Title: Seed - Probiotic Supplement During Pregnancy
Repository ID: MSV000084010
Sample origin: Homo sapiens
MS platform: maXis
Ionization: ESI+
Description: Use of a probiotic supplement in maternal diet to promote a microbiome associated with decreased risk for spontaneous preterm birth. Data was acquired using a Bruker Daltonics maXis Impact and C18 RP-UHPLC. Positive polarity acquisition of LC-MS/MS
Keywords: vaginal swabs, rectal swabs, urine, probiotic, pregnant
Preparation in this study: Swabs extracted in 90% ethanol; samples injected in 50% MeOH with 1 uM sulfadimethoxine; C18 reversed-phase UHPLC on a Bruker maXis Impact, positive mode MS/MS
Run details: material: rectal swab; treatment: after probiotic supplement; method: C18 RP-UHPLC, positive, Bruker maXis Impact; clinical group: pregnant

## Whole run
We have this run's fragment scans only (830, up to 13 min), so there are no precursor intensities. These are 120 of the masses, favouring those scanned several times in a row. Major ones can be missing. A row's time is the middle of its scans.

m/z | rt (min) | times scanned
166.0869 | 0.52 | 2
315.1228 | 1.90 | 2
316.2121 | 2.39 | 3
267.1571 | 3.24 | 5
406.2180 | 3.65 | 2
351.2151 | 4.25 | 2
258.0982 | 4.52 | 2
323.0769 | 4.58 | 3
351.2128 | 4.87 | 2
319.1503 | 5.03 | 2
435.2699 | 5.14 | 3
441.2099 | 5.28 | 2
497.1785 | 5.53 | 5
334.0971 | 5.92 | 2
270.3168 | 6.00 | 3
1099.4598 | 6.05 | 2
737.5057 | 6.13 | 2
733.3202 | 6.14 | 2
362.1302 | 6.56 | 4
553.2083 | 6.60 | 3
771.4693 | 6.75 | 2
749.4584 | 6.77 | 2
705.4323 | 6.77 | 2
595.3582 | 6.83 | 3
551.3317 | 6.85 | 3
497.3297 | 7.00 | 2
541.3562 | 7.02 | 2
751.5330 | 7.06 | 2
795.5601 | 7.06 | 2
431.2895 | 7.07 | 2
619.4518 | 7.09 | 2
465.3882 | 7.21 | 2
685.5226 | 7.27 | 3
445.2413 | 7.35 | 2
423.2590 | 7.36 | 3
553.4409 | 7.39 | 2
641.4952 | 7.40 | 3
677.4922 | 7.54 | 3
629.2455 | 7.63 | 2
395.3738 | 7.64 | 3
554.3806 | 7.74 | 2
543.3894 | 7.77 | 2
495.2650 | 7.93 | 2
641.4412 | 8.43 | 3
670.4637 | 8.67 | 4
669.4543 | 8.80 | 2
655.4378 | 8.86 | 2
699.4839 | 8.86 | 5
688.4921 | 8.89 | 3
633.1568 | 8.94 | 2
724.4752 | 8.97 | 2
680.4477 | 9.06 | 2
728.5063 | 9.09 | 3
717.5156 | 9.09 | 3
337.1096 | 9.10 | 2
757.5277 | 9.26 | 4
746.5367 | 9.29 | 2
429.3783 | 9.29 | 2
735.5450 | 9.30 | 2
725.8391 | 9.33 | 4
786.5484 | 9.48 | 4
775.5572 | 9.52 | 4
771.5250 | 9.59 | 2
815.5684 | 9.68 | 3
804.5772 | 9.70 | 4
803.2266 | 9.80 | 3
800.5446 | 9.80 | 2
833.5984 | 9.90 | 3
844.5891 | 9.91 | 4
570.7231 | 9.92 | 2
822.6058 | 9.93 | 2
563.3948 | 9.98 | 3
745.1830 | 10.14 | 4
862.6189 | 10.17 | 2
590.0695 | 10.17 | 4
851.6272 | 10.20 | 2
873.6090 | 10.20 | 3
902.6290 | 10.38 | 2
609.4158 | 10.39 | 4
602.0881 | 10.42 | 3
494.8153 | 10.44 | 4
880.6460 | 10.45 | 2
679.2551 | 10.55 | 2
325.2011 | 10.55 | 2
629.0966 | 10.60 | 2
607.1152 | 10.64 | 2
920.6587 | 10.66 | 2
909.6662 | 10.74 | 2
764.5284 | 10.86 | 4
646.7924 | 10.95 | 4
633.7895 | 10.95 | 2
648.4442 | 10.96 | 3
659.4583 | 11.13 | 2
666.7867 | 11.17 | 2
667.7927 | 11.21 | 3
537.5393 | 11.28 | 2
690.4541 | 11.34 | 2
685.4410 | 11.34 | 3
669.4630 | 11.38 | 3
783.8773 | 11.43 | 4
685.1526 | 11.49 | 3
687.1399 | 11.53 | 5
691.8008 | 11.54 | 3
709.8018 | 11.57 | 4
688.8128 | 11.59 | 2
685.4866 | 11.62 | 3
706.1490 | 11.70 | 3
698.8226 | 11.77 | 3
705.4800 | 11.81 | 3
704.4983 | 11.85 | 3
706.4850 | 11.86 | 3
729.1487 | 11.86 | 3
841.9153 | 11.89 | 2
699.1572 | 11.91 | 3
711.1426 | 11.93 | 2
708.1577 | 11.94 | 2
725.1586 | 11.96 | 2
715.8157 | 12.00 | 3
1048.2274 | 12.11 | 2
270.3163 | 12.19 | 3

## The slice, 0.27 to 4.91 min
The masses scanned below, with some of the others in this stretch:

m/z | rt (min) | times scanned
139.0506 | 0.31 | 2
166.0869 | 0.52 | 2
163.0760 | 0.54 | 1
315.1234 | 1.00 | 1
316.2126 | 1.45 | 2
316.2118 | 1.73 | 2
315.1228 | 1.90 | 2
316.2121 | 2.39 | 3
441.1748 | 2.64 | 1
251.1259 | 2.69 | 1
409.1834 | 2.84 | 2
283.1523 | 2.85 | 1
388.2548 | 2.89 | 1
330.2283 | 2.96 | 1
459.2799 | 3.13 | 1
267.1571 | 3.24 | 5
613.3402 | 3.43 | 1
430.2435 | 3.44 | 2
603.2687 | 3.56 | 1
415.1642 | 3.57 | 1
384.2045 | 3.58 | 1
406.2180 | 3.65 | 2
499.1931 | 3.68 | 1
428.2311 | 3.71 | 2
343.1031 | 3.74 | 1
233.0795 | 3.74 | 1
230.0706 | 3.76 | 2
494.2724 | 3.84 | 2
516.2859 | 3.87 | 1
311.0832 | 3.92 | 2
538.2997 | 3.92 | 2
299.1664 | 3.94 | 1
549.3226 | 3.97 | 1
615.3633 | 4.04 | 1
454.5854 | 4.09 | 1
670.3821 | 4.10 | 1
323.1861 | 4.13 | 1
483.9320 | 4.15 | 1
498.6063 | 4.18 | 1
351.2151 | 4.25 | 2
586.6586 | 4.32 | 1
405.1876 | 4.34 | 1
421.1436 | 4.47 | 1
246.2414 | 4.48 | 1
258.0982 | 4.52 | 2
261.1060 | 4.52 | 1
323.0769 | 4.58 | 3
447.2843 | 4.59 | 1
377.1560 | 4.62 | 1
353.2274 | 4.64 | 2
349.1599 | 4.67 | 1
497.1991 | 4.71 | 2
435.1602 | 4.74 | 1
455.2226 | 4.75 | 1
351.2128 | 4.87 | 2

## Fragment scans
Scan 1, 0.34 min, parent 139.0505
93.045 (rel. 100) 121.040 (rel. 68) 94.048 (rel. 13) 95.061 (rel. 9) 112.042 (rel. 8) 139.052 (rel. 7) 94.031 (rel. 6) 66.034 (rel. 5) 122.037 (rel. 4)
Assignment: Likely Urocanic acid, O=C(O)C=Cc1cnc[nH]1 (C6H6N2O2, [M+H]+). Confidence 0.88. Class: Azoles.
Candidates for C6H6N2O2 [M+H]+, with the chance of each:
Urocanic acid, O=C(O)C=Cc1cnc[nH]1 0.88
something else 0.12
Annotated peaks:
66.034 = C4H4N+ (C2H3NO2 lost)
93.045 = C5H5N2+ (CH2O2 lost)
95.061 = C5H7N2+ (CO2 lost)
121.040 = C6H5N2O+ (H2O lost)

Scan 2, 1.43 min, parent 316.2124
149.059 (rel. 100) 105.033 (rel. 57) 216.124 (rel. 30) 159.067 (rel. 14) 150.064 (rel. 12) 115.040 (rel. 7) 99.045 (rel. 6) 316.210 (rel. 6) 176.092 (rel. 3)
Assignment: Tentatively COC(=O)CCC(=O)OCCN1C(C)(C)CC(O)CC1(C)C or a related isomer (C16H29NO5, [M+H]+). A better scan would help confirm this. Confidence 0.52.
Candidates for C16H29NO5 [M+H]+, with the chance of each:
COC(=O)CCC(=O)OCCN1C(C)(C)CC(O)CC1(C)C 0.33
C=C(CC(=O)OC)OOCCN1C(C)(C)CC(O)CC1(C)C 0.06
COC(=O)CCC(=O)OCCN1C(C)(C)CCC(O)C1(C)C 0.04
something else 0.57
Annotated peaks:
99.045 = C5H7O2+
105.033 = C7H5O+
115.040 = C5H7O3+
149.059 = C9H9O2+
159.067 = C7H11O4+ (C9H19NO lost)
216.124 = C10H18NO4+ (C6H12O lost)
316.210 = precursor

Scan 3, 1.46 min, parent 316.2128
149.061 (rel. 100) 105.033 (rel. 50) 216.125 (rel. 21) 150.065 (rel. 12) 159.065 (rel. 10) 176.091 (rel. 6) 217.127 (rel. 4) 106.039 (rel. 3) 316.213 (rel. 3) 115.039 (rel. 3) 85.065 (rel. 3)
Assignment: Tentatively COC(=O)CCC(=O)OCCN1C(C)(C)CC(O)CC1(C)C or a related isomer (C16H29NO5, [M+H]+). A better scan would help confirm this. Confidence 0.52.
Candidates for C16H29NO5 [M+H]+, with the chance of each:
COC(=O)CCC(=O)OCCN1C(C)(C)CC(O)CC1(C)C 0.33
C=C(CC(=O)OC)OOCCN1C(C)(C)CC(O)CC1(C)C 0.06
COC(=O)CCC(=O)OCCN1C(C)(C)CCC(O)C1(C)C 0.04
something else 0.57
Annotated peaks:
105.033 = C7H5O+
149.061 = C9H9O2+
159.065 = C7H11O4+ (C9H19NO lost)
176.091 = C7H14NO4+ (C9H16O lost)
216.125 = C10H18NO4+ (C6H12O lost)
316.213 = precursor

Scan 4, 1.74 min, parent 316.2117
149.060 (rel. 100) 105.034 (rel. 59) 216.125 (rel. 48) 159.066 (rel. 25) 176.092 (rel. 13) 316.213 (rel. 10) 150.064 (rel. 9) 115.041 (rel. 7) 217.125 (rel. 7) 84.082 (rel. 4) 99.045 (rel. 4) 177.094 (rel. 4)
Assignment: Tentatively COC(=O)CCC(=O)OCCN1C(C)(C)CC(O)CC1(C)C or a related isomer (C16H29NO5, [M+H]+). Confidence 0.52.
Candidates for C16H29NO5 [M+H]+, with the chance of each:
COC(=O)CCC(=O)OCCN1C(C)(C)CC(O)CC1(C)C 0.41
C=C(CC(=O)OC)OOCCN1C(C)(C)CC(O)CC1(C)C 0.07
COC(=O)CCC(=O)OCCN1C(C)(C)CCC(O)C1(C)C 0.05
something else 0.47
Annotated peaks:
84.082 = C5H10N+
105.034 = C7H5O+
115.041 = C5H7O3+
149.060 = C9H9O2+
159.066 = C7H11O4+ (C9H19NO lost)
176.092 = C7H14NO4+ (C9H16O lost)
216.125 = C10H18NO4+ (C6H12O lost)
316.213 = precursor

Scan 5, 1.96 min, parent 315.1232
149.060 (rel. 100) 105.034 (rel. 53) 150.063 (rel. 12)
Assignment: Tentatively Diethylene glycol dibenzoate, O=C(OCCOCCOC(=O)c1ccccc1)c1ccccc1 (C18H18O5, [M+H]+). Confidence 0.69.
Candidates for C18H18O5 [M+H]+, with the chance of each:
Diethylene glycol dibenzoate, O=C(OCCOCCOC(=O)c1ccccc1)c1ccccc1 0.69
something else 0.31
Annotated peaks:
105.034 = C7H5O+
149.060 = C9H9O2+ (C9H10O3 lost)

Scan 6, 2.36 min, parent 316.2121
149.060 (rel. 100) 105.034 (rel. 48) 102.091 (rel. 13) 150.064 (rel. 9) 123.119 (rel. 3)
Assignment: Tentatively the lipid CAR 9:1;O (C16H29NO5, [M+H]+). A better scan would help confirm this. Confidence 0.57.
Annotated peaks:
102.091 = C5H12NO+
105.034 = C7H5O+
149.060 = C9H9O2+

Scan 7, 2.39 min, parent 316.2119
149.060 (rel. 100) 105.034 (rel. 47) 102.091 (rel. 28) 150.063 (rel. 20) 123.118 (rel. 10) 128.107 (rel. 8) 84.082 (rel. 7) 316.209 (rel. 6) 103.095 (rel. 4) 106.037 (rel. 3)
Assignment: Tentatively the lipid CAR 9:1;O (C16H29NO5, [M+H]+). A better scan would help confirm this. Confidence 0.57.
Annotated peaks:
84.082 = C5H10N+
102.091 = C5H12NO+
105.034 = C7H5O+
123.118 = C9H15+ (C7H15NO5 lost)
128.107 = C7H14NO+ (C9H16O4 lost)
149.060 = C9H9O2+
316.209 = precursor

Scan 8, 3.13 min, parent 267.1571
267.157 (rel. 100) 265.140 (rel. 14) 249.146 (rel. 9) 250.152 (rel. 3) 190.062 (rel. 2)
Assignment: Ion formula probably C15H23O4+. A better scan would help confirm this.

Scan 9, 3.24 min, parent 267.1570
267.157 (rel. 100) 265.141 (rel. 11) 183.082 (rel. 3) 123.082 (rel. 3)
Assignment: Ion formula probably C15H23O4+. A better scan would help confirm this.

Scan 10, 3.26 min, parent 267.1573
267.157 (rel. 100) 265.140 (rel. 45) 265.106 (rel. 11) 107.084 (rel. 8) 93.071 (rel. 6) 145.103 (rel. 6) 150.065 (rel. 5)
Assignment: Ion formula probably C13H24NaO4+.

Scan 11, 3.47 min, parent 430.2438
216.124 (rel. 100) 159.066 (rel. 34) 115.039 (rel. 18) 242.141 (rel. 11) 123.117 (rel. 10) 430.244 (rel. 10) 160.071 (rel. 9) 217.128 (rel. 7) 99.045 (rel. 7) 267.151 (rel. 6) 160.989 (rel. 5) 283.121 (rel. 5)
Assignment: Likely COC(=O)CCC(=O)OCCN1C(C)(C)CC(OC(=O)CCC(=O)OC)CC1(C)C (C21H35NO8, [M+H]+). Confidence 0.77. Class: Carboxylic acids and derivatives.
Candidates for C21H35NO8 [M+H]+, with the chance of each:
COC(=O)CCC(=O)OCCN1C(C)(C)CC(OC(=O)CCC(=O)OC)CC1(C)C 0.77
something else 0.23
Annotated peaks:
99.045 = C5H7O2+
115.039 = C5H7O3+
123.117 = C9H15+
159.066 = C7H11O4+
216.124 = C10H18NO4+
242.141 = C12H20NO4+ (C9H16O4 lost)
283.121 = C14H19O6+ (C7H17NO2 lost)
430.244 = precursor

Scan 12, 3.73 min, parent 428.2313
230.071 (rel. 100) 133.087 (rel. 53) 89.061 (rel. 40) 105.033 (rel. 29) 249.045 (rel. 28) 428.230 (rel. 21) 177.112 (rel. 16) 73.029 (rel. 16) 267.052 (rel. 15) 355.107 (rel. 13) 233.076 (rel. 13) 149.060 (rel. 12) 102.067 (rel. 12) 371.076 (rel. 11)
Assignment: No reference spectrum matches. No confident formula. Small ions: 89.061 C4H9O2+, 73.029 C3H5O2+. Often a marker: 89.061 (polyethylene glycol unit); isomers are possible.

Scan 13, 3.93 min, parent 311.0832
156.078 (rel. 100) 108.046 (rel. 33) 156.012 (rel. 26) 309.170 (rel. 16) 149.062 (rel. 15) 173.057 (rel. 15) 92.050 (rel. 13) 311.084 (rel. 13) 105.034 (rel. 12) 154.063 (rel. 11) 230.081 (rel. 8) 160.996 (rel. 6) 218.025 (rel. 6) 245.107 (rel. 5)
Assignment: Likely Sulfadimethoxine, COc1cc(NS(=O)(=O)c2ccc(N)cc2)nc(OC)n1 (C12H14N4O4S, [M+H]+). Confidence 0.76. Class: Benzene and substituted derivatives.
Candidates for C12H14N4O4S [M+H]+, with the chance of each:
Sulfadimethoxine, COc1cc(NS(=O)(=O)c2ccc(N)cc2)nc(OC)n1 0.76
sulphamoprine, COc1cc(OC)nc(NS(=O)(=O)c2ccc(N)cc2)n1 0.09
Sulfadoxine, COc1ncnc(NS(=O)(=O)c2ccc(N)cc2)c1OC 0.05
something else 0.10
Annotated peaks:
92.050 = C6H6N+
105.034 = C7H5O+
108.046 = C6H6NO+
156.012 = C6H6NO2S+ (C6H9N3O2 lost)
156.078 = C6H10N3O2+ (C6H5NO2S lost)
173.057 = C6H9N2O4+ (C6H6N2S lost)
311.084 = precursor

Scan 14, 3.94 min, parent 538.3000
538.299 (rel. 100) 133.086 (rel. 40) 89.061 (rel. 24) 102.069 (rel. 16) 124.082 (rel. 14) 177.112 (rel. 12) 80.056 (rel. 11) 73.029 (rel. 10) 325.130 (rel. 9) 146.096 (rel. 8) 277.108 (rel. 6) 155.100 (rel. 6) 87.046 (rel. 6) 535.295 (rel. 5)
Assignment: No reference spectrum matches. No confident formula. Small ions: 89.061 C4H9O2+, 87.046 C4H7O2+, 73.029 C3H5O2+. Often a marker: 89.061 (polyethylene glycol unit); isomers are possible.

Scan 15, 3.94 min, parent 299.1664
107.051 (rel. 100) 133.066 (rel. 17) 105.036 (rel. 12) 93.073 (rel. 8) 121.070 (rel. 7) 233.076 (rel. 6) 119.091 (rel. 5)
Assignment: The ion is C19H23O3+. A better scan would help confirm this. Confidence 0.97.
Candidates for C19H22O3 [M+H]+, with the chance of each:
1,7-bis(4-hydroxyphenyl)-(6E)-6-hepten-3-ol, Oc1ccc(C=CCCC(O)CCc2ccc(O)cc2)cc1 0.14
Oc1ccc(CCC2CCCC(c3ccc(O)cc3)O2)cc1 0.08
something else 0.78
Annotated peaks:
107.051 = C7H7O+ (C12H16O2 lost)
133.066 = C9H9O+ (C10H14O2 lost)

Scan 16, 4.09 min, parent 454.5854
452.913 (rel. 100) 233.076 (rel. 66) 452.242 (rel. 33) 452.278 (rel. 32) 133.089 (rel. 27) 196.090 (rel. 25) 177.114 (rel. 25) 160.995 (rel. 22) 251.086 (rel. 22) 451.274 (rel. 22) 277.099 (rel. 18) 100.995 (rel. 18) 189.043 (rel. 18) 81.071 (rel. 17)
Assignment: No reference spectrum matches. No confident formula. Small ions: 81.071 C6H9+.

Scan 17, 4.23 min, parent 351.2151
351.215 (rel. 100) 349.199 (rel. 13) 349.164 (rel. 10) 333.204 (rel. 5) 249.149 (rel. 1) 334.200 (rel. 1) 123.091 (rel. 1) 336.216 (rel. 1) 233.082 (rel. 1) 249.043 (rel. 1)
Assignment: Ion C18H32NaO5+, likely [M+Na]+ of C18H32O5; structure open.

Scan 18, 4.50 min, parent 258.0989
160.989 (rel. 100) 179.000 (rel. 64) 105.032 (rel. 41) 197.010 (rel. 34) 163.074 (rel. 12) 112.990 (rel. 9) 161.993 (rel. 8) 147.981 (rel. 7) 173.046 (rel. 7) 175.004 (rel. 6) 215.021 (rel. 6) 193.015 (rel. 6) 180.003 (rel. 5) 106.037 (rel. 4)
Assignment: Likely metal adduct ion. Confidence 0.55.

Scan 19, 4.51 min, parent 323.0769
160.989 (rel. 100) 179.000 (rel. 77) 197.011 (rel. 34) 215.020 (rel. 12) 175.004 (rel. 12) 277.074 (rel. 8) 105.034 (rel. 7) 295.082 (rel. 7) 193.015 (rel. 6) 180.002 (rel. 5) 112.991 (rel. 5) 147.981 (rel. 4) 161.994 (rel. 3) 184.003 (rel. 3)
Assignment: Likely metal adduct ion. Confidence 0.71.

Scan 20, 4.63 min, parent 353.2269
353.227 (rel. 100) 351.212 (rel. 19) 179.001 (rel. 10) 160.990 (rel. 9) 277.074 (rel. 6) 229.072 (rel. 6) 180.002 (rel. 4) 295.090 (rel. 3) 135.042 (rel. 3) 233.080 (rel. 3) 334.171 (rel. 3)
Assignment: Ion formula probably C18H34NaO5+. A better scan would help confirm this.

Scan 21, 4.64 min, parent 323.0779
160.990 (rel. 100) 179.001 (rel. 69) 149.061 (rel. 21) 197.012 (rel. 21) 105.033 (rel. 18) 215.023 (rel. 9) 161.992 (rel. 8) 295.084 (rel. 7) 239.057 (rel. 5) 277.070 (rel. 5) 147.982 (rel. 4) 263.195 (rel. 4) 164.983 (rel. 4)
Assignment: Likely metal adduct ion. Confidence 0.71.

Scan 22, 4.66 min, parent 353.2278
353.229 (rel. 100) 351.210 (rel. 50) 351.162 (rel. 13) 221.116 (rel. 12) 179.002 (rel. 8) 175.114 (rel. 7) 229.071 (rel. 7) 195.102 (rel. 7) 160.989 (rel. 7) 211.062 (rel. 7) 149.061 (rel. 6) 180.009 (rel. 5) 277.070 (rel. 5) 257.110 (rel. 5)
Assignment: Ion formula probably C18H34NaO5+. A better scan would help confirm this.

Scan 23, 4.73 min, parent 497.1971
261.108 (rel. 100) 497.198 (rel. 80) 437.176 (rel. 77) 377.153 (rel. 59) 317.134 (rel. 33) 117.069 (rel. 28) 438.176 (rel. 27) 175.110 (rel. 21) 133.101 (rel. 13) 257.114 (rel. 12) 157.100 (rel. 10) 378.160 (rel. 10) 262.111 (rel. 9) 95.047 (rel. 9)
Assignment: Likely metal adduct ion. Confidence 0.51.

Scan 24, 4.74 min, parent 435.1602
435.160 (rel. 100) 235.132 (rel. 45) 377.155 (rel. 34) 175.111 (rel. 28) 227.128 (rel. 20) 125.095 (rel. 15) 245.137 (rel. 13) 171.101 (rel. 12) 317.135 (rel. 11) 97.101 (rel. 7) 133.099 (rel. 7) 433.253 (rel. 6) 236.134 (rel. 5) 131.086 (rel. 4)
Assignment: Ion formula probably C20H28NaO9+. A better scan would help confirm this. Confidence 0.64.
Annotated peaks:
97.101 = C7H13+
131.086 = C10H11+
377.155 = C18H26NaO7+ (C2H2O2 lost)
435.160 = precursor

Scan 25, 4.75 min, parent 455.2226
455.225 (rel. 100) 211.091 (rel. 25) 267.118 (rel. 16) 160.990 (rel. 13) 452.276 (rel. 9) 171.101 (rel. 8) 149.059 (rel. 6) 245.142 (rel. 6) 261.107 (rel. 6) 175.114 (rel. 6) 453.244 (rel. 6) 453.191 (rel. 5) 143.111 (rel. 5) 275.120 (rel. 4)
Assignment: The ion is C21H36NaO9+. This ion alone may not settle the call.

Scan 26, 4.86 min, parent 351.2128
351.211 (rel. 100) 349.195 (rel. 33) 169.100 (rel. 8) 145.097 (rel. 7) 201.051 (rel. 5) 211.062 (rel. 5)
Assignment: Ion formula probably C18H32NaO5+. A better scan would help confirm this.

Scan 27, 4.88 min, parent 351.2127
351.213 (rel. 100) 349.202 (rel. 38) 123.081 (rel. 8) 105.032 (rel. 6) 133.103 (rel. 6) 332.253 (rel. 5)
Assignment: Ion formula probably C18H32NaO5+. A better scan would help confirm this.

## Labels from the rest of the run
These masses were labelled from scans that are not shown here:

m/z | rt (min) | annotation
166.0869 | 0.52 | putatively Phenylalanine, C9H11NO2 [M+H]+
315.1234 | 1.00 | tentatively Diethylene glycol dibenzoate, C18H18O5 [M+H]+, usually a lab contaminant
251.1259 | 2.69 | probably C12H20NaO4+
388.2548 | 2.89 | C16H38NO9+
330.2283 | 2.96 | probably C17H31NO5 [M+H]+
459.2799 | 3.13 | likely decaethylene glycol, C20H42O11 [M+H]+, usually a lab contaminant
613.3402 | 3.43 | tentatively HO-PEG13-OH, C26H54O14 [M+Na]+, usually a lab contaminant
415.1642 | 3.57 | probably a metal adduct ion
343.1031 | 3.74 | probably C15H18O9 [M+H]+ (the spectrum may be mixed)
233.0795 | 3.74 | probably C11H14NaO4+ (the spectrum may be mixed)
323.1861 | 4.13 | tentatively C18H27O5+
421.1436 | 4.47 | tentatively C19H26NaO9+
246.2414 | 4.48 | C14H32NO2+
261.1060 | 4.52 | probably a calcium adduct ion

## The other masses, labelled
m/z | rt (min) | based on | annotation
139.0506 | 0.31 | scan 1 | likely Urocanic acid, C6H6N2O2 [M+H]+
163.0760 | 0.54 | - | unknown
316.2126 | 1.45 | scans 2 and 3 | tentatively COC(=O)CCC(=O)OCCN1C(C)(C)CC(O)CC1(C)C or an isomer, C16H29NO5 [M+H]+, usually a lab contaminant
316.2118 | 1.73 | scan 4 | tentatively COC(=O)CCC(=O)OCCN1C(C)(C)CC(O)CC1(C)C or an isomer, C16H29NO5 [M+H]+, usually a lab contaminant
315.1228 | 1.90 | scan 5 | tentatively Diethylene glycol dibenzoate, C18H18O5 [M+H]+, usually a lab contaminant
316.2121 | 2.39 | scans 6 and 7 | tentatively CAR 9:1;O, C16H29NO5 [M+H]+
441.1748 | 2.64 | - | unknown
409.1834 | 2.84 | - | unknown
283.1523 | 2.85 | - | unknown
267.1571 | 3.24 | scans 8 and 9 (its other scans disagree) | tentatively C15H23O4+
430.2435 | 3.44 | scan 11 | likely COC(=O)CCC(=O)OCCN1C(C)(C)CC(OC(=O)CCC(=O)OC)CC1(C)C, C21H35NO8 [M+H]+, usually a lab contaminant
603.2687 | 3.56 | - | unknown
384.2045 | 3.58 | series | probably an ethoxylated polymer, in a series with steps of C2H4O
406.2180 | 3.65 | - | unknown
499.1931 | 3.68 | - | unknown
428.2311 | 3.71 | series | probably an ethoxylated polymer, in a series with steps of C2H4O
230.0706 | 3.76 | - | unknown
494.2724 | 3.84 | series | probably an ethoxylated polymer, in a series with steps of C2H4O
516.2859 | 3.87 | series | probably an ethoxylated polymer, in a series with steps of C2H4O
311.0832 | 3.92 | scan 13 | likely Sulfadimethoxine, C12H14N4O4S [M+H]+, often an added standard
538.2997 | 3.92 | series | probably an ethoxylated polymer, in a series with steps of C2H4O
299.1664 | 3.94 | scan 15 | probably C19H23O3+
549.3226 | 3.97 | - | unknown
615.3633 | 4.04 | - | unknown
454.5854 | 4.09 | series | probably an ethoxylated polymer, in a series with steps of C2H4O
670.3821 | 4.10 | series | probably an ethoxylated polymer, in a series with steps of C2H4O
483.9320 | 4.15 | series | probably an ethoxylated polymer, in a series with steps of C2H4O
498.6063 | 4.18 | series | probably an ethoxylated polymer, in a series with steps of C2H4O
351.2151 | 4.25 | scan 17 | probably C18H32O5 [M+Na]+
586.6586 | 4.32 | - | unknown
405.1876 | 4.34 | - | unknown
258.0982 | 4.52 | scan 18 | probably a metal adduct ion
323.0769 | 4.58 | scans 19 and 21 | probably a metal adduct ion
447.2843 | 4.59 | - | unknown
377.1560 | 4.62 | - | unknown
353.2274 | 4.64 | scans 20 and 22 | tentatively C18H34NaO5+
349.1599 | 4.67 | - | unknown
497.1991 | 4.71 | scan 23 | probably a metal adduct ion
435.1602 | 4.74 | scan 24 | tentatively C20H28NaO9+
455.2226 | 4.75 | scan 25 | probably C21H36NaO9+
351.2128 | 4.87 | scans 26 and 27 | tentatively C18H32NaO5+